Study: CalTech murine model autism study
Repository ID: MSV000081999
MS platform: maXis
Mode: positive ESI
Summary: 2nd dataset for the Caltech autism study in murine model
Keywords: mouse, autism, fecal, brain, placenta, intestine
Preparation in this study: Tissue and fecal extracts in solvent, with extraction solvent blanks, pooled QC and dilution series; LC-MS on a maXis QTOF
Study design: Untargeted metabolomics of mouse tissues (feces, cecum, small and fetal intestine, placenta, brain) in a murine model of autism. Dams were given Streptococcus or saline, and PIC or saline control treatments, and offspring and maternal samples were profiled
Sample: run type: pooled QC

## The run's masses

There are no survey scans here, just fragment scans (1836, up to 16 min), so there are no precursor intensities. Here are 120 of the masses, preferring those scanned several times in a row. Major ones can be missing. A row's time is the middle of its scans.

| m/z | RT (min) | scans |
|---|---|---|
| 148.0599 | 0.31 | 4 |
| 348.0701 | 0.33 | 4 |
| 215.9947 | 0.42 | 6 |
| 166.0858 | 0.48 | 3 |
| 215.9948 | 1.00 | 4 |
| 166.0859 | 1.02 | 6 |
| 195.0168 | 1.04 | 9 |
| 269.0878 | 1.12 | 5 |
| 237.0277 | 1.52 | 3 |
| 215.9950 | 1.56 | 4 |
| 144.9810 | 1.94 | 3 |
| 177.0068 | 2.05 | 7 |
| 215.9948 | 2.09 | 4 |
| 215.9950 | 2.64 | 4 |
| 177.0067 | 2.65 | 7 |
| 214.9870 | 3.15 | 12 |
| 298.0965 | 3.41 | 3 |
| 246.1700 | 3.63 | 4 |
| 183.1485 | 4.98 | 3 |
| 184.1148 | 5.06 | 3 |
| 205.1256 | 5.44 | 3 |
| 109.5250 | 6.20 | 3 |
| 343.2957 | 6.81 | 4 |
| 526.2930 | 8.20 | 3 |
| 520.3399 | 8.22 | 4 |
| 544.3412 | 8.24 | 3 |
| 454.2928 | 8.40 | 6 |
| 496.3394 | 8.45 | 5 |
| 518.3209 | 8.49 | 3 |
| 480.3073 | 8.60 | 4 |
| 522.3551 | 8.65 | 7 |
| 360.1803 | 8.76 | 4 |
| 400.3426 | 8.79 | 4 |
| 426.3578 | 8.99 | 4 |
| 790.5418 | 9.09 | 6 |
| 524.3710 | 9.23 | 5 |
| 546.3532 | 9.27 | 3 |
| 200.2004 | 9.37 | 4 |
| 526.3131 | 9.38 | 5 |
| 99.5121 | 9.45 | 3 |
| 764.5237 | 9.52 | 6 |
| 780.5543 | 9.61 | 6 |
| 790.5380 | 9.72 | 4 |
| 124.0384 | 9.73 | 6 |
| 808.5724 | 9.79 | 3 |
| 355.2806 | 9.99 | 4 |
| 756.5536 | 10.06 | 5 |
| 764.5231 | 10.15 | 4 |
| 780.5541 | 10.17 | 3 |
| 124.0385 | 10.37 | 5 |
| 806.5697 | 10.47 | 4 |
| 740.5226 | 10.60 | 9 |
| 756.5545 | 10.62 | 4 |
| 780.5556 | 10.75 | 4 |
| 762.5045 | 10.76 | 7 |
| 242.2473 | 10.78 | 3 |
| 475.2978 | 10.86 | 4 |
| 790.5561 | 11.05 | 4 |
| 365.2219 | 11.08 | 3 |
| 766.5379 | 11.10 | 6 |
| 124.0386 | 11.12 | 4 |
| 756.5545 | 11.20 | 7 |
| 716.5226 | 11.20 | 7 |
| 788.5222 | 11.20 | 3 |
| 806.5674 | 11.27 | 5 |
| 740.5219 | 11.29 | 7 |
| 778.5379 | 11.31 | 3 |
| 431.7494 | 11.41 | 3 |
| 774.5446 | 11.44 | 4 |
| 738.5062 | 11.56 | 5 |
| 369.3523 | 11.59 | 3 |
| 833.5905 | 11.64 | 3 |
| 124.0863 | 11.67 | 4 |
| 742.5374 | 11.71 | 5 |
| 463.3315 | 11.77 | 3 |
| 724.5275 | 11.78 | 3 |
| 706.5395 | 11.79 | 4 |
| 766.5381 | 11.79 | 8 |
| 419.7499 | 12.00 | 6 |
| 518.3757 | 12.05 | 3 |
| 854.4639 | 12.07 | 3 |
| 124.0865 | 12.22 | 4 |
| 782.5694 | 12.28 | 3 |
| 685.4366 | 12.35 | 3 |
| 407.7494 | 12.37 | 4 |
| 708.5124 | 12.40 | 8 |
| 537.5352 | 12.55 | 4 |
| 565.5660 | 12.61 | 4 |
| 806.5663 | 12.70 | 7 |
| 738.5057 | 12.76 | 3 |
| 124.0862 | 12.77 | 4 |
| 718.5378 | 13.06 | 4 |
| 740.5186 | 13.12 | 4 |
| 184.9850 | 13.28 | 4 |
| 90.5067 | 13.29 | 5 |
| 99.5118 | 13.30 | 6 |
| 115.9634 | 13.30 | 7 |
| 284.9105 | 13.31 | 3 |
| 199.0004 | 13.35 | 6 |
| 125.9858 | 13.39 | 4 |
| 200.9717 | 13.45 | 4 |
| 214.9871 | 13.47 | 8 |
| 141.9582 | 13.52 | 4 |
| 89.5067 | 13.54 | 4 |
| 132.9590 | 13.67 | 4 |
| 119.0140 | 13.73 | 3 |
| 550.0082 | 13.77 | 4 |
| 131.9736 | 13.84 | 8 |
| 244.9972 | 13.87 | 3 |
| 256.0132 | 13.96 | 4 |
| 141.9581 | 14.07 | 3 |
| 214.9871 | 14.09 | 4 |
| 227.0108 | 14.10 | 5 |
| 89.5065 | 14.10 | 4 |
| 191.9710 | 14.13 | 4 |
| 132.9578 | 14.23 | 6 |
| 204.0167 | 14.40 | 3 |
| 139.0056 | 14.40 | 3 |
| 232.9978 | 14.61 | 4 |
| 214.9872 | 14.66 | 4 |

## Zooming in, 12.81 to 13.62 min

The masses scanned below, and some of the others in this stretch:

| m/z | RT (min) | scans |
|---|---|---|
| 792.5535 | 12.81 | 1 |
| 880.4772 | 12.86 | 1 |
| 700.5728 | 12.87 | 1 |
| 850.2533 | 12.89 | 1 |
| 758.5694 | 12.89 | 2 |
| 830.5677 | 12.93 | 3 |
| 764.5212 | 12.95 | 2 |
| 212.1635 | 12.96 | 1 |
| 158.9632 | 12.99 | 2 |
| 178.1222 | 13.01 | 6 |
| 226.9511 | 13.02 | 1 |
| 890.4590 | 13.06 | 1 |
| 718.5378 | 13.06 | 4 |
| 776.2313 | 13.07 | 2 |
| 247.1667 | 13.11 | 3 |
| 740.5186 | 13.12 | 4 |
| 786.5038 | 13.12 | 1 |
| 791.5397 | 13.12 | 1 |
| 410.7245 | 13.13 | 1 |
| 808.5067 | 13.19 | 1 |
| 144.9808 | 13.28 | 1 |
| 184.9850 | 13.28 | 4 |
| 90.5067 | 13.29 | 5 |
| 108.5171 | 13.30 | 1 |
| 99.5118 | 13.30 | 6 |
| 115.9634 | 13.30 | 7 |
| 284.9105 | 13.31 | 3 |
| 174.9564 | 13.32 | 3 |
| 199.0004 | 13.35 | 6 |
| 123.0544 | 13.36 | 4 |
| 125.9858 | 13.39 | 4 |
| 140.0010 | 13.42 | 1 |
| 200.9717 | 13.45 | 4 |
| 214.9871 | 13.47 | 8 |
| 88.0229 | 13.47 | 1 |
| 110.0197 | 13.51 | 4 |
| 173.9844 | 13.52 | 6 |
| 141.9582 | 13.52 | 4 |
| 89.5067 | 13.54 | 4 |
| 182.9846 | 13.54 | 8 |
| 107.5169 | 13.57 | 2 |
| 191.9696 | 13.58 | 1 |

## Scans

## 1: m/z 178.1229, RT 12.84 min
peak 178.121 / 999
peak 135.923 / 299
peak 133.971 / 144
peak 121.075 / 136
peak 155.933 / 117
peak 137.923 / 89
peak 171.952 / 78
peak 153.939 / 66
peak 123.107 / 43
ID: Ion formula C11H16NO+; adduct and structure open. A better scan would help confirm this.

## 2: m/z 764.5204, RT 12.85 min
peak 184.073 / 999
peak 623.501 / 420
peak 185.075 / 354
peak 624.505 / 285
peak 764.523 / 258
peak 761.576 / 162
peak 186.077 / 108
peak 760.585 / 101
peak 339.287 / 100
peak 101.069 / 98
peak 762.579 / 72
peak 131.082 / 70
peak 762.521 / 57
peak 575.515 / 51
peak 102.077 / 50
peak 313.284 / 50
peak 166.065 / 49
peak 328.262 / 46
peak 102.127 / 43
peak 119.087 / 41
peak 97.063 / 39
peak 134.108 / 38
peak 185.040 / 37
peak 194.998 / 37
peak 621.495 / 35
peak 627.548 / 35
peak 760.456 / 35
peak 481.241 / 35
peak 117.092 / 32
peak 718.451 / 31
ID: Ion formula C43H75NO8P+; adduct and structure open.

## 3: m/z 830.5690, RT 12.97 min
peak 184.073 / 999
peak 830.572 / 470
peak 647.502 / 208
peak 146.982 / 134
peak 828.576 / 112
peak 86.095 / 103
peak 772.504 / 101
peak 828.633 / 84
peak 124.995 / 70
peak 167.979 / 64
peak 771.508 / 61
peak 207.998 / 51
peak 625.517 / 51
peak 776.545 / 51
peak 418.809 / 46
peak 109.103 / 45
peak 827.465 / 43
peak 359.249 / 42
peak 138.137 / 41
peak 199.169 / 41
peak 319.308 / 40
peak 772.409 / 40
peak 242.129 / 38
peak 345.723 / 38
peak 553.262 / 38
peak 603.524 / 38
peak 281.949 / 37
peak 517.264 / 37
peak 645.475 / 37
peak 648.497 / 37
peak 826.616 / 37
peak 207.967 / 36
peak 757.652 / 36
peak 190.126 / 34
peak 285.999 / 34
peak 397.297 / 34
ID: Ion C48H81NO8P+, likely [M+H]+ of C48H80NO8P; structure open. Likely class: Glycerophospholipids.
Peak formulas, by exact mass: 830.572 = C48H81NO8P+ precursor; 199.169 = C12H23O2+; 184.073 = C5H15NO4P+; 86.095 = C5H12N+

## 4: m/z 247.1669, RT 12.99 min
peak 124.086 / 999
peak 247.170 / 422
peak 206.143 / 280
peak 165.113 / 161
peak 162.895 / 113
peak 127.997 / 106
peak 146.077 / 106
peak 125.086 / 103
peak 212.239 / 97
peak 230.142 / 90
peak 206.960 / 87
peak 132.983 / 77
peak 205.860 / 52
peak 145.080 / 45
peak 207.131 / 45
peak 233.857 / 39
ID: Tentative composition C12H19N6+. A better scan would help confirm this.
Peak formulas, by exact mass: 165.113 = C8H13N4+ (C4H6N2 lost); 124.086 = C6H10N3+ (C6H9N3 lost)

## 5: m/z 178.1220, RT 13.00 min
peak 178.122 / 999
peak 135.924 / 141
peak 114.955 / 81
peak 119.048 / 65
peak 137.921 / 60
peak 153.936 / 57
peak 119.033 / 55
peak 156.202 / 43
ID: Ion formula C11H16NO+; adduct and structure open. A better scan would help confirm this.

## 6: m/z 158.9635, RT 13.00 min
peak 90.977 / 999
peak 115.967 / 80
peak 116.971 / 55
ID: Likely salt cluster ion. A better scan would help confirm this.

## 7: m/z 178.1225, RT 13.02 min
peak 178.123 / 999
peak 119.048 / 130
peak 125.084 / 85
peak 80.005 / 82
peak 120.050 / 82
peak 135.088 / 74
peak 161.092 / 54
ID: Ion C11H16NO+, likely [M+H]+ of C11H15NO; structure open.

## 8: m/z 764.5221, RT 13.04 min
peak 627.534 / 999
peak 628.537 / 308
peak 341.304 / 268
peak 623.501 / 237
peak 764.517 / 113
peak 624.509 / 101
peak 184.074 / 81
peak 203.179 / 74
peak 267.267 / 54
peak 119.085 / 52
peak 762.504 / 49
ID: Tentative composition C43H75NO8P+. Likely class: Glycerophospholipids.
Peak formulas, by exact mass: 764.517 = C43H75NO8P+ precursor; 627.534 = C41H71O4+ (C2H4NO4P lost); 624.509 = C37H71NO4P+ (C6H4O4 lost); 341.304 = C21H41O3+; 267.267 = C18H35O+; 203.179 = C15H23+; 119.085 = C9H11+

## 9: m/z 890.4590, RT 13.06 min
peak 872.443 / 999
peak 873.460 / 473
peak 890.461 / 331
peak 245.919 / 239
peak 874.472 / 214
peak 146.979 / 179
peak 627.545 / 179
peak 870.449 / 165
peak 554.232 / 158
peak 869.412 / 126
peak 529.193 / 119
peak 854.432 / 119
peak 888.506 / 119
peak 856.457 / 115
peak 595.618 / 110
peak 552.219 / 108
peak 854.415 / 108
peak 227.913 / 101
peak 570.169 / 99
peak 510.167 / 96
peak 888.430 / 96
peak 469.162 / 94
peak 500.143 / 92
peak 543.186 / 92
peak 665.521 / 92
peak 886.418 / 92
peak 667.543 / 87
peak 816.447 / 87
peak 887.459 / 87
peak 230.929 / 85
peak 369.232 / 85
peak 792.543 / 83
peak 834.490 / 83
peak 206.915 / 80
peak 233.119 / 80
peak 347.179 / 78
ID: Mass differences fit H2O to 872.443, HF to 870.449, 2 H2O to 854.432.

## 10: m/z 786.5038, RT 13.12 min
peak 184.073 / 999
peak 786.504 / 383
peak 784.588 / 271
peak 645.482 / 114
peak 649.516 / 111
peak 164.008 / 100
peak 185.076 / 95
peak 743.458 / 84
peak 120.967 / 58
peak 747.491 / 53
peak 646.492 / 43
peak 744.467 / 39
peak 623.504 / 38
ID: Tentative composition C43H74NNaO8P+. Likely class: Glycerophospholipids.
Peak formulas, by exact mass: 786.504 = C43H74NNaO8P+ precursor; 743.458 = C41H69NaO8P+ (C2H5N lost); 649.516 = C41H70NaO4+ (C2H4NO4P lost); 164.008 = C2H8NNaO4P+

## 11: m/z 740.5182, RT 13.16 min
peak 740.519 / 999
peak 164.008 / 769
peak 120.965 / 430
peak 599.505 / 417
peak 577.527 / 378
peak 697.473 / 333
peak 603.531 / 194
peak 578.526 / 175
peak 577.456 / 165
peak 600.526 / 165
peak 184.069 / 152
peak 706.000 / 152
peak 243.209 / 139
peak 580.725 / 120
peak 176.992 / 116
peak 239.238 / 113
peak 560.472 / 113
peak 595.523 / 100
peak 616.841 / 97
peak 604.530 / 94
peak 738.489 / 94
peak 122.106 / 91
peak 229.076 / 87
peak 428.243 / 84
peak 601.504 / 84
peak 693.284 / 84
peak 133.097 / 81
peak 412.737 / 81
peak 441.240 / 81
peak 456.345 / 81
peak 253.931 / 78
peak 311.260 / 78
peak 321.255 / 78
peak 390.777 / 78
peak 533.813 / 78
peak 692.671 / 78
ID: Tentative composition C39H76NNaO8P+. Likely class: Glycerophospholipids.
Peak formulas, by exact mass: 740.519 = C39H76NNaO8P+ precursor; 697.473 = C37H71NaO8P+ (C2H5N lost); 603.531 = C37H72NaO4+ (C2H4NO4P lost); 577.527 = C34H74O4P+ (C5H2NNaO4 lost); 441.240 = C21H39NaO6P+; 428.243 = C18H39NO8P+; 239.238 = C16H31O+; 176.992 = C3H7NaO5P+; 164.008 = C2H8NNaO4P+

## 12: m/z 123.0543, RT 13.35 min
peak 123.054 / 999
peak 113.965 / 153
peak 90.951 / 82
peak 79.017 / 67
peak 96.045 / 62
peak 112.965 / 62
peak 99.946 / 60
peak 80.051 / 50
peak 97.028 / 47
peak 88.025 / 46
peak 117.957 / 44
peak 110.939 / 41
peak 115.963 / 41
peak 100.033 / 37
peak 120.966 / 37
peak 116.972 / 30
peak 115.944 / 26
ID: Tentative composition C6H7N2O+. A better scan would help confirm this.

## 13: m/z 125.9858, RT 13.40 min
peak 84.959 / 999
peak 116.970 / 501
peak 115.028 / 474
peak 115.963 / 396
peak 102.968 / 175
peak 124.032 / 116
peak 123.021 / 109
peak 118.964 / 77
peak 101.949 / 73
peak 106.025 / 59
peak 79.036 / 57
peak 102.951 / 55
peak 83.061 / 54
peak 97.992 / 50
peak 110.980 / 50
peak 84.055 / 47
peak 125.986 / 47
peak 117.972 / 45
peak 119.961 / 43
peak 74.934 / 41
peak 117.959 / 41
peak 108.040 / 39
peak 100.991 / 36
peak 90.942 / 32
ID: Likely inorganic or metal-containing ion.

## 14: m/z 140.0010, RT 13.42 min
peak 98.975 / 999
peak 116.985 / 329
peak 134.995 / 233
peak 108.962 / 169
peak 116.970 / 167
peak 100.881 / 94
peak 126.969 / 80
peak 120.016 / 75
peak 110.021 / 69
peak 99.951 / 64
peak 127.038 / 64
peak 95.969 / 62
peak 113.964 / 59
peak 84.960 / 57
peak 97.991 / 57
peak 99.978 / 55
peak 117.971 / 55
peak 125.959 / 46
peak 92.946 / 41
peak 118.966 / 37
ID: Likely inorganic or metal-containing ion.

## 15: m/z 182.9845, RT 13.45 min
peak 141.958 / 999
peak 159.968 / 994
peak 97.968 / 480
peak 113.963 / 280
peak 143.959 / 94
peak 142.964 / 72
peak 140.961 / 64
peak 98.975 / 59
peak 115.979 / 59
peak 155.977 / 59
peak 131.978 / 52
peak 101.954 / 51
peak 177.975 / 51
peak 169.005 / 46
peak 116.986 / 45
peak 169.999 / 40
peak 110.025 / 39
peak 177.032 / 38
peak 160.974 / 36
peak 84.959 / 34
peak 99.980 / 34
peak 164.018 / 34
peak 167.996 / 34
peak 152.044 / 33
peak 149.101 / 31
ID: Likely inorganic or metal-containing ion.

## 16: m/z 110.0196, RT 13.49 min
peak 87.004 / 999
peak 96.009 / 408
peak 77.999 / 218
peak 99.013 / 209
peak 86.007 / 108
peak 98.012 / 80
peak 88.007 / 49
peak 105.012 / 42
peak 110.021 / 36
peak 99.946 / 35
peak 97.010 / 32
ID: Likely inorganic or metal-containing ion.

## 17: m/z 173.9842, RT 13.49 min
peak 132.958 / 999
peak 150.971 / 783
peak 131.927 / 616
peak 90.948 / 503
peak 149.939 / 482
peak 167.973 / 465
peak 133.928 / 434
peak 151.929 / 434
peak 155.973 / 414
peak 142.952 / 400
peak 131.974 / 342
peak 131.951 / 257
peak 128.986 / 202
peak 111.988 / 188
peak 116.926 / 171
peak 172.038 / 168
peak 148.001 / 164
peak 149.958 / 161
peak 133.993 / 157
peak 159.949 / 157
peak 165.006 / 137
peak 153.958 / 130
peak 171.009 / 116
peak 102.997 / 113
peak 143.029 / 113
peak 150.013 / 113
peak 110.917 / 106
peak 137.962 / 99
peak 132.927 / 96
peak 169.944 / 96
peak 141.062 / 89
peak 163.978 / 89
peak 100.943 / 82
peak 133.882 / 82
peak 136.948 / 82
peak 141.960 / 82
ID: Likely inorganic or metal-containing ion.

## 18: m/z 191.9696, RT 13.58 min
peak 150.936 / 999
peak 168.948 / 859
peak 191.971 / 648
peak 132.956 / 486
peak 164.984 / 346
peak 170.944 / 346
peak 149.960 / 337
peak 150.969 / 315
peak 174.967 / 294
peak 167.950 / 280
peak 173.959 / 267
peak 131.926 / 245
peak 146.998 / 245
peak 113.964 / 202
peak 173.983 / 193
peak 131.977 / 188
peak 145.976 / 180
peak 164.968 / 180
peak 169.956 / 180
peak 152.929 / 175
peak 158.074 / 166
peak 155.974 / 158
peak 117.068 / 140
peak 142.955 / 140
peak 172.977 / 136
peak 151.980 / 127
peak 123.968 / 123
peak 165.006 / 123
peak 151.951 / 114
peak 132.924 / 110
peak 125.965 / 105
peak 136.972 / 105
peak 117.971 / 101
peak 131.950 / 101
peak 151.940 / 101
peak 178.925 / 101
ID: Mass differences fit H2O to 173.959, C2H2O to 149.960.

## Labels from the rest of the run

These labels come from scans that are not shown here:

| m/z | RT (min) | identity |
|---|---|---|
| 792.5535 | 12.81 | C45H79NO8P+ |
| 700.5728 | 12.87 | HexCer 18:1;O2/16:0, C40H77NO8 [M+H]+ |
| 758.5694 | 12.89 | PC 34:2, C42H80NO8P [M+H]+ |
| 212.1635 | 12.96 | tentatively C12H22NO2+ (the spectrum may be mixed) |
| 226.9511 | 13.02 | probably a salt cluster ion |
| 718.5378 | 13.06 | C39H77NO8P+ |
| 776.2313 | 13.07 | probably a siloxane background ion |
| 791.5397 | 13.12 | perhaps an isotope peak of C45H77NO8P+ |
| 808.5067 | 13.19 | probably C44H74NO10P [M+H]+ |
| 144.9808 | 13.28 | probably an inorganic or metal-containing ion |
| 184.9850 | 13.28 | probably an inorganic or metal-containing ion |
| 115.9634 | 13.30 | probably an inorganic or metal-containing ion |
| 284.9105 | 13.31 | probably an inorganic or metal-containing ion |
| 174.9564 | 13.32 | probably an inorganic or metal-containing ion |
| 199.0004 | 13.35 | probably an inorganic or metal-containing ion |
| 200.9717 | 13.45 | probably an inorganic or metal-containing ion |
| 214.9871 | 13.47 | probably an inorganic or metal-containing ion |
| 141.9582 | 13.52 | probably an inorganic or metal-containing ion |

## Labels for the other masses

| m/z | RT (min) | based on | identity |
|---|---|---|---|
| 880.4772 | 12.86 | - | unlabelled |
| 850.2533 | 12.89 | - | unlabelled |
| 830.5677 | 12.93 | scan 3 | probably C48H80NO8P [M+H]+ |
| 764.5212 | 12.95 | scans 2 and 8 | probably C43H75NO8P+ |
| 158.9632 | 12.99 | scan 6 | probably a salt cluster ion |
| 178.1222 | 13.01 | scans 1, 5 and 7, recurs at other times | probably C11H15NO [M+H]+ (perhaps background, or a peak's tail) |
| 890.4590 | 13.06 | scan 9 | unlabelled |
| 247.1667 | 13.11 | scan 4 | tentatively C12H19N6+ |
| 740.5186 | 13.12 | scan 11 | tentatively C39H76NNaO8P+ |
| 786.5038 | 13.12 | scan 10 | tentatively C43H74NNaO8P+ |
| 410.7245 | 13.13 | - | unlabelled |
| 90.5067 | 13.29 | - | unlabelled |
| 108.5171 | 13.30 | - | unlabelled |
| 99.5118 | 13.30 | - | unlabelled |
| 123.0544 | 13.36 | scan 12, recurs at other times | tentatively C6H7N2O+ (perhaps background, or a peak's tail) |
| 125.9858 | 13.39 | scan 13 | probably an inorganic or metal-containing ion |
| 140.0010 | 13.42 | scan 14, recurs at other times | probably an inorganic or metal-containing ion (perhaps background, or a peak's tail) |
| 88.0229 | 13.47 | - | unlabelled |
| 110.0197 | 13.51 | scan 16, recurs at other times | probably an inorganic or metal-containing ion (perhaps background, or a peak's tail) |
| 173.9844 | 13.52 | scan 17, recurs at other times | probably an inorganic or metal-containing ion (perhaps background, or a peak's tail) |
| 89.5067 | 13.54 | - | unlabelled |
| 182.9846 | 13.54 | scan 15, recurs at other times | probably an inorganic or metal-containing ion (perhaps background, or a peak's tail) |
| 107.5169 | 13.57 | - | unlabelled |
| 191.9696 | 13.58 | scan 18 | unlabelled |